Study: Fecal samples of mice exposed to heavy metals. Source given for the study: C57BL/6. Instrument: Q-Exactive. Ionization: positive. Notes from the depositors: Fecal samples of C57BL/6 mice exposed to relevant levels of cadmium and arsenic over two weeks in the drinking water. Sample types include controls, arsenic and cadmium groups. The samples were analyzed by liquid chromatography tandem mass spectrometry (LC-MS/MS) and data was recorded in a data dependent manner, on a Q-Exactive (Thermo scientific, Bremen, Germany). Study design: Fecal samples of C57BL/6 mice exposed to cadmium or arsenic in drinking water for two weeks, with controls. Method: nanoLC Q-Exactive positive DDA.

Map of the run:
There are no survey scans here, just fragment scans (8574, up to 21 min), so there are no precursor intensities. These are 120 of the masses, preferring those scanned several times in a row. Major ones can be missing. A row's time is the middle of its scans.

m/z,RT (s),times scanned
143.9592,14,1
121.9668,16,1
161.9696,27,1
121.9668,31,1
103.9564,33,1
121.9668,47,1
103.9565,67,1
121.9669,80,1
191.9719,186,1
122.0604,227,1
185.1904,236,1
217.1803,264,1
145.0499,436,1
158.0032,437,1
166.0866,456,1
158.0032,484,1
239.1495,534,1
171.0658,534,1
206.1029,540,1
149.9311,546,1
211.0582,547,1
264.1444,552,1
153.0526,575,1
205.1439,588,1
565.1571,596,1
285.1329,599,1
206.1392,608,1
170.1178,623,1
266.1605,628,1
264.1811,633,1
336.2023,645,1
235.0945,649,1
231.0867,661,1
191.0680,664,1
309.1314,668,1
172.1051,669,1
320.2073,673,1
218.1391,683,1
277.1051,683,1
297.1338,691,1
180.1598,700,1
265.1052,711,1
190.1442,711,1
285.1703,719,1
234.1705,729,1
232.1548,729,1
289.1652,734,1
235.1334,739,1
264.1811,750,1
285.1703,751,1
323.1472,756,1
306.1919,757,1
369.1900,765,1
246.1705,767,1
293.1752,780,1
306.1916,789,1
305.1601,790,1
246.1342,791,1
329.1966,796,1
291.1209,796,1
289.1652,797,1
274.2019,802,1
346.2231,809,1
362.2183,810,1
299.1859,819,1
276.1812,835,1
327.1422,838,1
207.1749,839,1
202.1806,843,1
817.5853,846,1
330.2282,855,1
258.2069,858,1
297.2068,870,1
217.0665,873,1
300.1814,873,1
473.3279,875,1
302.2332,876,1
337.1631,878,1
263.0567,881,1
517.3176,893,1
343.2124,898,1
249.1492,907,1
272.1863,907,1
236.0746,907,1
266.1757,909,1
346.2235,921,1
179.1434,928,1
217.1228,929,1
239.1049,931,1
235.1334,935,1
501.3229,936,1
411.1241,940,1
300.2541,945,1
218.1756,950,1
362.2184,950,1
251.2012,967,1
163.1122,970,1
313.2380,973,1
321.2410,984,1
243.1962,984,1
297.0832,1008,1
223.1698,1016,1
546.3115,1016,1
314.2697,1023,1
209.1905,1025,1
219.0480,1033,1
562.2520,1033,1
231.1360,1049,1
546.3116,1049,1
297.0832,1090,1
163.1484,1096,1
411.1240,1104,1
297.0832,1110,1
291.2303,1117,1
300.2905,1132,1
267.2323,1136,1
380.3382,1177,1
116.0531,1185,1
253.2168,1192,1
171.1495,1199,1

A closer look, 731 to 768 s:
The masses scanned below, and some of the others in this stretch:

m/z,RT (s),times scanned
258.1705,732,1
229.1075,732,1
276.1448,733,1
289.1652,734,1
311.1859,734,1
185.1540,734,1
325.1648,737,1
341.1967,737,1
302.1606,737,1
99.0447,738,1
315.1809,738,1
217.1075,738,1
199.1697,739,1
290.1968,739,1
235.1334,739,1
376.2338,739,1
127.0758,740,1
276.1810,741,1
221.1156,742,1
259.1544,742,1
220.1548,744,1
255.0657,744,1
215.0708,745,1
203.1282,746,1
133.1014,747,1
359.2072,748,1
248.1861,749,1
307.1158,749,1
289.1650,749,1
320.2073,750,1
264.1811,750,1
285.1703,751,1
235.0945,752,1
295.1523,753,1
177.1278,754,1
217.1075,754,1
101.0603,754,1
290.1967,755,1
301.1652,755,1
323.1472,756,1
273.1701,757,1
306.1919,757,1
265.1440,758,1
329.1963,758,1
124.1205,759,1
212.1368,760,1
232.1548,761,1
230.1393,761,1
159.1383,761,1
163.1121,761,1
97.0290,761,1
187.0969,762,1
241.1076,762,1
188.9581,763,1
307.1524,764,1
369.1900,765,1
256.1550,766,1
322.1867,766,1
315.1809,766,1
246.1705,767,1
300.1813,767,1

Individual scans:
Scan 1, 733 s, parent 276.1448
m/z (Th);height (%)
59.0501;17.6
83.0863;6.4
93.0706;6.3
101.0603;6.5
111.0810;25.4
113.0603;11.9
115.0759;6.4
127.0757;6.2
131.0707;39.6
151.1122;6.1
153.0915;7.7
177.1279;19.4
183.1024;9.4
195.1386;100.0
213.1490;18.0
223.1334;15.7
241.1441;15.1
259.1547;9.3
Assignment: Ion formula probably C12H22NO6+. Another ion of the same compound would help confirm this.

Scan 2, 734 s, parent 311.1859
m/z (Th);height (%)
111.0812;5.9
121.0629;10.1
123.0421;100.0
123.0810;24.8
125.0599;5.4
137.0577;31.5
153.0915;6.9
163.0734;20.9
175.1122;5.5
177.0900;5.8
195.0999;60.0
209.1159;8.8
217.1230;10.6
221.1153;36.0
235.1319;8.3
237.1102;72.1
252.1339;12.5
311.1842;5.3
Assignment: Ion formula probably C17H27O5+. This scan alone may not settle the call.

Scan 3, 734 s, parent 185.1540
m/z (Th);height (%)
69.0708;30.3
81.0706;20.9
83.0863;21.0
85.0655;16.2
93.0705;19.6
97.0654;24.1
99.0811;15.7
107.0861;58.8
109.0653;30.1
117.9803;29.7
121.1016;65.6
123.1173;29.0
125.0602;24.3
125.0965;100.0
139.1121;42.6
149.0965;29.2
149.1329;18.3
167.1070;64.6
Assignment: Tentatively delta-Undecalactone, CCCCCCC1CCCC(=O)O1 or a related isomer (C11H20O2, [M+H]+). Estimated probability 0.60.
Fragment ions:
m/z 149.1329 C11H17+
m/z 139.1121 C9H15O+
m/z 125.0965 C8H13O+
m/z 123.1173 C9H15+
m/z 121.1016 C9H13+
m/z 107.0861 C8H11+
m/z 99.0811 C6H11O+
m/z 97.0654 C6H9O+
m/z 93.0705 C7H9+
m/z 85.0655 C5H9O+
m/z 83.0863 C6H11+
m/z 81.0706 C6H9+
m/z 69.0708 C5H9+
Ranked candidates for C11H20O2 [M+H]+:
delta-Undecalactone, CCCCCCC1CCCC(=O)O1 (25%)
CCCCCCC1(C)CCC(=O)O1 (4%)
something else (71%)

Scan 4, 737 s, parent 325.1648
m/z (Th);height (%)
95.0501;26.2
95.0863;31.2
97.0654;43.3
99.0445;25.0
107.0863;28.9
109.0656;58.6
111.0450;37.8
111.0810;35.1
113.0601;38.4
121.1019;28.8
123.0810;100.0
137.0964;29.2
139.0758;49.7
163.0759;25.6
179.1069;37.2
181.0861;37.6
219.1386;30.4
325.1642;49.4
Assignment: Ion formula probably C15H26NaO6+. Another ion of the same compound would help confirm this. Estimated probability 0.79.
Fragment ions:
m/z 325.1642 C15H26NaO6+ precursor
m/z 219.1386 C14H19O2+
m/z 181.0861 C10H13O3+
m/z 179.1069 C11H15O2+
m/z 163.0759 C10H11O2+
m/z 139.0758 C8H11O2+
m/z 137.0964 C9H13O+
m/z 123.0810 C8H11O+
m/z 121.1019 C9H13+
m/z 113.0601 C6H9O2+
m/z 111.0810 C7H11O+
m/z 111.0450 C6H7O2+
m/z 109.0656 C7H9O+
m/z 107.0863 C8H11+
m/z 99.0445 C5H7O2+
m/z 97.0654 C6H9O+
m/z 95.0863 C7H11+
m/z 95.0501 C6H7O+

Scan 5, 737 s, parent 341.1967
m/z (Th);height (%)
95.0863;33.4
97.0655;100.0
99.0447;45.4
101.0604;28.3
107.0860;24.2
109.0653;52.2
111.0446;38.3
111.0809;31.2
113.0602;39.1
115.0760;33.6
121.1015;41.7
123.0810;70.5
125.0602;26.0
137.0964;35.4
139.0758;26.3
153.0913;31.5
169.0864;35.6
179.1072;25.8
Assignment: Ion formula probably C18H29O6+. Estimated probability 0.80.
Fragment ions:
m/z 179.1072 C11H15O2+
m/z 169.0864 C9H13O3+
m/z 153.0913 C9H13O2+
m/z 139.0758 C8H11O2+
m/z 137.0964 C9H13O+
m/z 125.0602 C7H9O2+
m/z 123.0810 C8H11O+
m/z 121.1015 C9H13+
m/z 115.0760 C6H11O2+
m/z 113.0602 C6H9O2+
m/z 111.0809 C7H11O+
m/z 111.0446 C6H7O2+
m/z 109.0653 C7H9O+
m/z 107.0860 C8H11+
m/z 101.0604 C5H9O2+
m/z 99.0447 C5H7O2+
m/z 97.0655 C6H9O+
m/z 95.0863 C7H11+

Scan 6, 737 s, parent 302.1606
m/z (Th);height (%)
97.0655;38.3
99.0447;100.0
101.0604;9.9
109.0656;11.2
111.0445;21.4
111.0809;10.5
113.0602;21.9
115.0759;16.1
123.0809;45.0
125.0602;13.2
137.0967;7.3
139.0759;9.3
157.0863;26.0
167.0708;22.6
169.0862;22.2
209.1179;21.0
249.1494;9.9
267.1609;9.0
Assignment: C14H24NO6+; most likely C14H20O6 as [M+NH4]+. No structure assigned. Estimated probability 0.96.
Fragment ions:
m/z 209.1179 C12H17O3+
m/z 169.0862 C9H13O3+
m/z 167.0708 C9H11O3+
m/z 157.0863 C8H13O3+
m/z 139.0759 C8H11O2+
m/z 137.0967 C9H13O+
m/z 125.0602 C7H9O2+
m/z 123.0809 C8H11O+
m/z 115.0759 C6H11O2+
m/z 113.0602 C6H9O2+
m/z 111.0809 C7H11O+
m/z 111.0445 C6H7O2+
m/z 109.0656 C7H9O+
m/z 101.0604 C5H9O2+
m/z 99.0447 C5H7O2+
m/z 97.0655 C6H9O+

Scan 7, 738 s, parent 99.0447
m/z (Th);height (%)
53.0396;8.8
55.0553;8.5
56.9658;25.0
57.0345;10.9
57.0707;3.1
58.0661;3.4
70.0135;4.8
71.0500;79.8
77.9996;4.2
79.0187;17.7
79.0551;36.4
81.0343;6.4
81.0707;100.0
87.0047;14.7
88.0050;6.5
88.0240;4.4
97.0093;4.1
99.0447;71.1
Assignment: Ion formula probably C5H7O2+.

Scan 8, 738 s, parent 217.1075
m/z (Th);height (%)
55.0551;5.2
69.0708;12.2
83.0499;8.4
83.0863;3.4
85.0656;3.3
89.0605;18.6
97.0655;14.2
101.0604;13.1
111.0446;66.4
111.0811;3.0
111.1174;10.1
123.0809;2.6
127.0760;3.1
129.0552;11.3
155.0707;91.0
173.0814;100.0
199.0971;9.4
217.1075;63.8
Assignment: Tentatively Lactone G (AA-DEG), O=C1CCCCC(=O)OCCOCCO1 (C10H16O5, [M+H]+). Estimated probability 0.61.
Fragment ions:
m/z 217.1075 C10H17O5+ precursor
m/z 199.0971 C10H15O4+
m/z 173.0814 C8H13O4+
m/z 155.0707 C8H11O3+
m/z 129.0552 C6H9O3+
m/z 111.1174 C8H15+
m/z 111.0446 C6H7O2+
m/z 101.0604 C5H9O2+
m/z 97.0655 C6H9O+
m/z 89.0605 C4H9O2+
m/z 83.0499 C5H7O+
m/z 69.0708 C5H9+
m/z 55.0551 C4H7+
Ranked candidates for C10H16O5 [M+H]+:
Lactone G (AA-DEG), O=C1CCCCC(=O)OCCOCCO1 (61%)
something else (39%)

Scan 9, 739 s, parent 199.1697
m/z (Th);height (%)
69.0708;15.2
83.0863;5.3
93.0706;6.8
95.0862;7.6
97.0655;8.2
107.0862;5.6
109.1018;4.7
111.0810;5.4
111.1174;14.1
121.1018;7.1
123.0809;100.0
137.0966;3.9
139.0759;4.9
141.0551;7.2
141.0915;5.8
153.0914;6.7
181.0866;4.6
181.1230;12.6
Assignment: C12H23O2+; most likely C12H22O2 as [M+H]+. No structure assigned. Much of the strong signal is not assigned to this ion.

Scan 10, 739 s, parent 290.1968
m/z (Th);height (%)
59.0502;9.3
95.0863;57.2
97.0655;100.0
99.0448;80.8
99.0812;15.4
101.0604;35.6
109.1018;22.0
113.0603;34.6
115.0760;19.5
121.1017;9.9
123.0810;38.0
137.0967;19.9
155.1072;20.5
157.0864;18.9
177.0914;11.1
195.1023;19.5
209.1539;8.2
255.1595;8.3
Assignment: C14H28NO5+; most likely C14H24O5 as [M+NH4]+. No structure assigned. This scan alone may not settle the call. Estimated probability 0.89.
Fragment ions:
m/z 255.1595 C14H23O4+
m/z 209.1539 C13H21O2+
m/z 195.1023 C11H15O3+
m/z 177.0914 C11H13O2+
m/z 157.0864 C8H13O3+
m/z 155.1072 C9H15O2+
m/z 137.0967 C9H13O+
m/z 123.0810 C8H11O+
m/z 121.1017 C9H13+
m/z 115.0760 C6H11O2+
m/z 113.0603 C6H9O2+
m/z 109.1018 C8H13+
m/z 101.0604 C5H9O2+
m/z 99.0812 C6H11O+
m/z 99.0448 C5H7O2+
m/z 97.0655 C6H9O+
m/z 95.0863 C7H11+
m/z 59.0502 C3H7O+

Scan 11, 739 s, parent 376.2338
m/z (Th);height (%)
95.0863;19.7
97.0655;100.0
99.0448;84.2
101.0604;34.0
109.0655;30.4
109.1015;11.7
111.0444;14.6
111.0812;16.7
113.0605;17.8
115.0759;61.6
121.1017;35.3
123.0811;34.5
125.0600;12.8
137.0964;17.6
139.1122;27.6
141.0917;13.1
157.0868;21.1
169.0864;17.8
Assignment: C18H34NO7+; most likely C18H30O7 as [M+NH4]+. No structure assigned. Estimated probability 0.95.
Fragment ions:
m/z 169.0864 C9H13O3+
m/z 157.0868 C8H13O3+
m/z 141.0917 C8H13O2+
m/z 139.1122 C9H15O+
m/z 137.0964 C9H13O+
m/z 125.0600 C7H9O2+
m/z 123.0811 C8H11O+
m/z 121.1017 C9H13+
m/z 115.0759 C6H11O2+
m/z 113.0605 C6H9O2+
m/z 111.0812 C7H11O+
m/z 111.0444 C6H7O2+
m/z 109.1015 C8H13+
m/z 109.0655 C7H9O+
m/z 101.0604 C5H9O2+
m/z 99.0448 C5H7O2+
m/z 97.0655 C6H9O+
m/z 95.0863 C7H11+

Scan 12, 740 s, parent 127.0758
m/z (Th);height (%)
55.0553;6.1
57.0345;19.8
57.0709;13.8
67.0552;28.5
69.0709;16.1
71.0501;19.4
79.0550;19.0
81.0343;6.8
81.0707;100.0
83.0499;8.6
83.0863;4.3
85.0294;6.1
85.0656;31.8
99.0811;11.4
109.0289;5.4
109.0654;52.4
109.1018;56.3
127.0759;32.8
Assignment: C7H11O2+; most likely C7H10O2 as [M+H]+. No structure assigned. Estimated probability 0.87.
Fragment ions:
m/z 127.0759 C7H11O2+ precursor
m/z 109.0654 C7H9O+
m/z 99.0811 C6H11O+
m/z 85.0656 C5H9O+
m/z 85.0294 C4H5O2+
m/z 83.0863 C6H11+
m/z 83.0499 C5H7O+
m/z 81.0707 C6H9+
m/z 81.0343 C5H5O+
m/z 79.0550 C6H7+
m/z 71.0501 C4H7O+
m/z 69.0709 C5H9+
m/z 67.0552 C5H7+
m/z 57.0709 C4H9+
m/z 57.0345 C3H5O+
m/z 55.0553 C4H7+

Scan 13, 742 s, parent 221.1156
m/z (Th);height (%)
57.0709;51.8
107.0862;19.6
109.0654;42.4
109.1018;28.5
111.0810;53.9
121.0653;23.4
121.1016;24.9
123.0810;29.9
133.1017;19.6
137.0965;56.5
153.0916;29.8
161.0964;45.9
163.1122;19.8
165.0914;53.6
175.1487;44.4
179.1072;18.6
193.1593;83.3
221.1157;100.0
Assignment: Ion formula probably C11H18NaO3+. Estimated probability 0.65.
Fragment ions:
m/z 221.1157 C11H18NaO3+ precursor
m/z 179.1072 C11H15O2+
m/z 165.0914 C10H13O2+
m/z 163.1122 C11H15O+
m/z 161.0964 C11H13O+
m/z 153.0916 C9H13O2+
m/z 137.0965 C9H13O+
m/z 133.1017 C10H13+
m/z 123.0810 C8H11O+
m/z 121.1016 C9H13+
m/z 121.0653 C8H9O+
m/z 111.0810 C7H11O+
m/z 109.1018 C8H13+
m/z 109.0654 C7H9O+
m/z 107.0862 C8H11+
m/z 57.0709 C4H9+

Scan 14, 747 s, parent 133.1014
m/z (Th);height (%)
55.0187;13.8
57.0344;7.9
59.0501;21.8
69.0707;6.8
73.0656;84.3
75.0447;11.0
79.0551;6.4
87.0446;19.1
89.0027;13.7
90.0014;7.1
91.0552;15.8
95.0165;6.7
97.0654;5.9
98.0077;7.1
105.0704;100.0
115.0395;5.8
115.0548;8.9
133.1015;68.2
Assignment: The ion is C10H13+.

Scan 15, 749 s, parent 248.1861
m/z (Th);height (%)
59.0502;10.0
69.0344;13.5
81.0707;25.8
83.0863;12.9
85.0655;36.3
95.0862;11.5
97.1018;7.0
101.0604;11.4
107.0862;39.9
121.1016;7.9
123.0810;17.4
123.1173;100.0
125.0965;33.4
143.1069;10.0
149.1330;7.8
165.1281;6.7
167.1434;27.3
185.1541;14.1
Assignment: C12H26NO4+; most likely C12H22O4 as [M+NH4]+. No structure assigned. Estimated probability 0.90.
Fragment ions:
m/z 185.1541 C11H21O2+
m/z 167.1434 C11H19O+
m/z 165.1281 C11H17O+
m/z 149.1330 C11H17+
m/z 143.1069 C8H15O2+
m/z 125.0965 C8H13O+
m/z 123.1173 C9H15+
m/z 123.0810 C8H11O+
m/z 121.1016 C9H13+
m/z 107.0862 C8H11+
m/z 101.0604 C5H9O2+
m/z 97.1018 C7H13+
m/z 95.0862 C7H11+
m/z 85.0655 C5H9O+
m/z 83.0863 C6H11+
m/z 81.0707 C6H9+
m/z 69.0344 C4H5O+
m/z 59.0502 C3H7O+

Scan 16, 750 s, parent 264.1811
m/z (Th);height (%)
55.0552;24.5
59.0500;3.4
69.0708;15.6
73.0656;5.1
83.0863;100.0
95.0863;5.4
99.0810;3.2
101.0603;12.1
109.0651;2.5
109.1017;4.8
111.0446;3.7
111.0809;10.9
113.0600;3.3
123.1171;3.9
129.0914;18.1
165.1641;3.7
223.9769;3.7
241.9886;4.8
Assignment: Ion formula probably C12H26NO5+. Estimated probability 0.88.
Fragment ions:
m/z 129.0914 C7H13O2+
m/z 111.0809 C7H11O+
m/z 109.1017 C8H13+
m/z 101.0603 C5H9O2+
m/z 95.0863 C7H11+
m/z 83.0863 C6H11+
m/z 73.0656 C4H9O+
m/z 69.0708 C5H9+
m/z 55.0552 C4H7+

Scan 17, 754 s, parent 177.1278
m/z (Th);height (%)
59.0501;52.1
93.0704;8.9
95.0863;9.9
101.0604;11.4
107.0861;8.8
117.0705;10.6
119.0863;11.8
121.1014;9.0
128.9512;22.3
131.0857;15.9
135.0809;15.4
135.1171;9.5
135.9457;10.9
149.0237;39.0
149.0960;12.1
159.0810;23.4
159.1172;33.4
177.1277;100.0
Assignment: The ion is C12H17O+. Estimated probability 1.00.
Fragment ions:
m/z 177.1277 C12H17O+ precursor
m/z 159.1172 C12H15+
m/z 149.0960 C10H13O+
m/z 135.1171 C10H15+
m/z 135.0809 C9H11O+
m/z 131.0857 C10H11+
m/z 121.1014 C9H13+
m/z 119.0863 C9H11+
m/z 117.0705 C9H9+
m/z 107.0861 C8H11+
m/z 95.0863 C7H11+
m/z 93.0704 C7H9+
m/z 59.0501 C3H7O+

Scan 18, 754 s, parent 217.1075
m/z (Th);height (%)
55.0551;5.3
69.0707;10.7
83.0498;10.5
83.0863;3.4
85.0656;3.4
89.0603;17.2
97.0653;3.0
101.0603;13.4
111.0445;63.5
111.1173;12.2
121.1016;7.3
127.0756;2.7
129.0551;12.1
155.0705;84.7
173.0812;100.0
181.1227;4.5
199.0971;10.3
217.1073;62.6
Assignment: The ion is C10H17O5+. Estimated probability 0.99.
Fragment ions:
m/z 217.1073 C10H17O5+ precursor
m/z 199.0971 C10H15O4+
m/z 173.0812 C8H13O4+
m/z 155.0705 C8H11O3+
m/z 129.0551 C6H9O3+
m/z 121.1016 C9H13+
m/z 111.1173 C8H15+
m/z 111.0445 C6H7O2+
m/z 101.0603 C5H9O2+
m/z 89.0603 C4H9O2+
m/z 83.0498 C5H7O+
m/z 69.0707 C5H9+
m/z 55.0551 C4H7+

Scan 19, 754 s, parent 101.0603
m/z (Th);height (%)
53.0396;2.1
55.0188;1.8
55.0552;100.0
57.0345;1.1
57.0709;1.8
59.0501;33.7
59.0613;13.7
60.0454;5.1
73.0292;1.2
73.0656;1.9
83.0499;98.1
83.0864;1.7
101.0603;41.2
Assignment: The ion is C5H9O2+. Estimated probability 1.00. Likely class: Lactones.
Fragment ions:
m/z 101.0603 C5H9O2+ precursor
m/z 83.0499 C5H7O+
m/z 59.0501 C3H7O+
m/z 55.0552 C4H7+

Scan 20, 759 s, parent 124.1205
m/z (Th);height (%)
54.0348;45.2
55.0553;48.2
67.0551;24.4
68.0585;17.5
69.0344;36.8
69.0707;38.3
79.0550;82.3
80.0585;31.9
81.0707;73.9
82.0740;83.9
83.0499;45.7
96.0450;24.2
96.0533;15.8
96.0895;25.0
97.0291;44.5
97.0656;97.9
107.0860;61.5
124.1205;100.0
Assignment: The ion is C9H15+. What was isolated is the M+1 isotope of that ion.

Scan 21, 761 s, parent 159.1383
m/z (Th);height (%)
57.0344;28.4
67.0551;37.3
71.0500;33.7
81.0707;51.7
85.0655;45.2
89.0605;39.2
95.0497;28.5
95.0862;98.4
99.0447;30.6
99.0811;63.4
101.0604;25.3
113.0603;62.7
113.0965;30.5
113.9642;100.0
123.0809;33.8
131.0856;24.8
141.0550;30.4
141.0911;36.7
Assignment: C9H19O2+; most likely C9H18O2 as [M+H]+. No structure assigned. Estimated probability 0.96.
Fragment ions:
m/z 113.0965 C7H13O+
m/z 101.0604 C5H9O2+
m/z 99.0811 C6H11O+
m/z 95.0862 C7H11+
m/z 85.0655 C5H9O+
m/z 81.0707 C6H9+
m/z 71.0500 C4H7O+
m/z 67.0551 C5H7+
m/z 57.0344 C3H5O+

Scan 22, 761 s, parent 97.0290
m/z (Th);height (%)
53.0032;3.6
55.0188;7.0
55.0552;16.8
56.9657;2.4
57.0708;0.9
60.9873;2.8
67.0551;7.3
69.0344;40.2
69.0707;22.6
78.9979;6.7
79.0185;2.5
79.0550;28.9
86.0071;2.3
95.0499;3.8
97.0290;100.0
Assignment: C5H5O2+; most likely C5H4O2 as [M+H]+. No structure assigned.

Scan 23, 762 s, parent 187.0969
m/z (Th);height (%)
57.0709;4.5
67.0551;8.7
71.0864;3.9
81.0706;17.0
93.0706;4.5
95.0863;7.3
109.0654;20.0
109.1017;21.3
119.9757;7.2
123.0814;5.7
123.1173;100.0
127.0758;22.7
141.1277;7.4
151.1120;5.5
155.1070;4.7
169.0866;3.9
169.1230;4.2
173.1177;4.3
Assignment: C9H15O4+; most likely C9H14O4 as [M+H]+. No structure assigned.

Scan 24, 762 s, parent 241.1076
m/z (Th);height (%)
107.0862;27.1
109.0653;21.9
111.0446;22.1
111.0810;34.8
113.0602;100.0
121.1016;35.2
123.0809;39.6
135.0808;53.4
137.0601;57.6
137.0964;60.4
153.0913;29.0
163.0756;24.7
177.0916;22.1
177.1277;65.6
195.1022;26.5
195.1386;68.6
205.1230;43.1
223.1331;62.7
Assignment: C12H17O5+; most likely C12H16O5 as [M+H]+. No structure assigned. Estimated probability 0.84.
Fragment ions:
m/z 195.1022 C11H15O3+
m/z 177.0916 C11H13O2+
m/z 163.0756 C10H11O2+
m/z 153.0913 C9H13O2+
m/z 137.0964 C9H13O+
m/z 137.0601 C8H9O2+
m/z 135.0808 C9H11O+
m/z 123.0809 C8H11O+
m/z 121.1016 C9H13+
m/z 113.0602 C6H9O2+
m/z 111.0810 C7H11O+
m/z 111.0446 C6H7O2+
m/z 109.0653 C7H9O+
m/z 107.0862 C8H11+

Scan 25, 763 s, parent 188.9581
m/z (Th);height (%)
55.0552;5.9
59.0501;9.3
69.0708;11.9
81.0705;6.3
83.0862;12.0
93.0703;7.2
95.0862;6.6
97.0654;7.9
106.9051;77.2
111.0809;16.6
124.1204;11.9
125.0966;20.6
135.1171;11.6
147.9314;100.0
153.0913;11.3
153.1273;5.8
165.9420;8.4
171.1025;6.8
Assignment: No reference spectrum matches. No confident formula.

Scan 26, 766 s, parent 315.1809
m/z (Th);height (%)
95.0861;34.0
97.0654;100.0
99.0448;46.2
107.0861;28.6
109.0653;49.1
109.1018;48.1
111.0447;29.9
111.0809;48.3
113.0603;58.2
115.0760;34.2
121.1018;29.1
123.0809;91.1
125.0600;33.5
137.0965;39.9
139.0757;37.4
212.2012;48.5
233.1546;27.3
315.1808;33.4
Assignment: Ion formula probably C16H27O6+. Estimated probability 0.65.
Fragment ions:
m/z 315.1808 C16H27O6+ precursor
m/z 233.1546 C15H21O2+
m/z 139.0757 C8H11O2+
m/z 137.0965 C9H13O+
m/z 125.0600 C7H9O2+
m/z 123.0809 C8H11O+
m/z 121.1018 C9H13+
m/z 115.0760 C6H11O2+
m/z 113.0603 C6H9O2+
m/z 111.0809 C7H11O+
m/z 111.0447 C6H7O2+
m/z 109.1018 C8H13+
m/z 109.0653 C7H9O+
m/z 107.0861 C8H11+
m/z 99.0448 C5H7O2+
m/z 97.0654 C6H9O+
m/z 95.0861 C7H11+

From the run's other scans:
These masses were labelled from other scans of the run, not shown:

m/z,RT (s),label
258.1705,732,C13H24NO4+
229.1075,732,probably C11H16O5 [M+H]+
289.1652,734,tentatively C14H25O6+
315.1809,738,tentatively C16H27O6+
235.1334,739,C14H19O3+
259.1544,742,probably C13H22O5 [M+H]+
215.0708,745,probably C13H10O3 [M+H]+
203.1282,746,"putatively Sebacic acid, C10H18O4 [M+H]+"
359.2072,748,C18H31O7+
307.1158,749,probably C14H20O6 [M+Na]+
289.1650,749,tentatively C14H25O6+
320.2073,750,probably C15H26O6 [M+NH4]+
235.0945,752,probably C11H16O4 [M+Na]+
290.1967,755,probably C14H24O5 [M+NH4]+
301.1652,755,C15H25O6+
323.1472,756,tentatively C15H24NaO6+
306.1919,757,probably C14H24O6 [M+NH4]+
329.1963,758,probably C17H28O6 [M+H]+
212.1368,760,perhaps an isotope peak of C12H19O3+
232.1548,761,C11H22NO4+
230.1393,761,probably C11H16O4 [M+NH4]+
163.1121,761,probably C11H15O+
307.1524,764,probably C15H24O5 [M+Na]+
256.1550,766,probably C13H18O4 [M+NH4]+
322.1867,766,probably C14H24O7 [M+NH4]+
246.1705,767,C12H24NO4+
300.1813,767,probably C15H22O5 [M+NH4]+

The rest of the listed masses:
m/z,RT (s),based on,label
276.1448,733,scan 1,tentatively C12H22NO6+
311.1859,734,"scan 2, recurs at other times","tentatively C17H27O5+ (perhaps background, or a peak's tail)"
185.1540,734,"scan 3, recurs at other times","tentatively delta-Undecalactone or an isomer, C11H20O2 [M+H]+ (perhaps background, or a peak's tail)"
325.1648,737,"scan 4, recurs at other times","tentatively C15H26NaO6+ (perhaps background, or a peak's tail)"
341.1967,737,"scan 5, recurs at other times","tentatively C18H29O6+ (perhaps background, or a peak's tail)"
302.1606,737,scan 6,probably C14H20O6 [M+NH4]+
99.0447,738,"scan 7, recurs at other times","tentatively C5H7O2+ (perhaps background, or a peak's tail)"
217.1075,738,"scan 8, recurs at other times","tentatively Lactone G (AA-DEG), C10H16O5 [M+H]+, usually a lab contaminant (perhaps background, or a peak's tail)"
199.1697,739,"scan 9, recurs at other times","probably C12H22O2 [M+H]+ (the spectrum may be mixed) (perhaps background, or a peak's tail)"
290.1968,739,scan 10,probably C14H24O5 [M+NH4]+
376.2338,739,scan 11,probably C18H30O7 [M+NH4]+
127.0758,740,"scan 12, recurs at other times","probably C7H10O2 [M+H]+ (perhaps background, or a peak's tail)"
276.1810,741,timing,probably [M+NH4]+ of the molecule that gives 259.1544 (C13H22O5)
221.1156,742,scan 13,tentatively C11H18NaO3+
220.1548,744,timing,probably [M+NH4]+ of the molecule that gives 203.1282 (putatively Sebacic acid)
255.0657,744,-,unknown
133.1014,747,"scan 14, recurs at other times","probably C10H13+ (perhaps background, or a peak's tail)"
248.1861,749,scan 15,probably C12H22O4 [M+NH4]+
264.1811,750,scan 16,tentatively C12H26NO5+
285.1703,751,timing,probably [M+H-H2O]+ of the molecule that gives 320.2073 (C15H26O6)
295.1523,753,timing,probably [M+Na]+ of the molecule that gives 290.1967 (C14H24O5)
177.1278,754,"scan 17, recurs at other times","C12H17O+ (perhaps background, or a peak's tail)"
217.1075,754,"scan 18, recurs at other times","C10H17O5+ (perhaps background, or a peak's tail)"
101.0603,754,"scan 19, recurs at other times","C5H9O2+ (perhaps background, or a peak's tail)"
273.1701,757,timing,probably [M+H]+ of the molecule that gives 290.1967 (C14H24O5)
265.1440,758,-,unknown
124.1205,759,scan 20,perhaps an isotope peak of C9H15+
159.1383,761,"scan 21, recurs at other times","probably C9H18O2 [M+H]+ (perhaps background, or a peak's tail)"
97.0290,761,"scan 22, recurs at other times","probably C5H4O2 [M+H]+ (perhaps background, or a peak's tail)"
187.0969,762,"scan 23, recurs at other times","probably C9H14O4 [M+H]+ (perhaps background, or a peak's tail)"
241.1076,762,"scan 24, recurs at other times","probably C12H16O5 [M+H]+ (perhaps background, or a peak's tail)"
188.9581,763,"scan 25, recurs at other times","unknown (perhaps background, or a peak's tail)"
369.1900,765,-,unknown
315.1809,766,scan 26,tentatively C16H27O6+

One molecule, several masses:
- At 742 s, 2 masses probably come from one molecule, C13H22O5: 259.1544 [M+H]+ and 276.1810 [M+NH4]+.
- At 746 s, 2 masses probably come from one molecule, putatively Sebacic acid (C10H18O4): 203.1282 [M+H]+ and 220.1548 [M+NH4]+.
- At 750 s, 2 masses probably come from one molecule, C15H26O6: 320.2073 [M+NH4]+ and 285.1703 [M+H-H2O]+.
- At 755 s, 3 masses probably come from one molecule, C14H24O5: 290.1967 [M+NH4]+, 273.1701 [M+H]+ and 295.1523 [M+Na]+.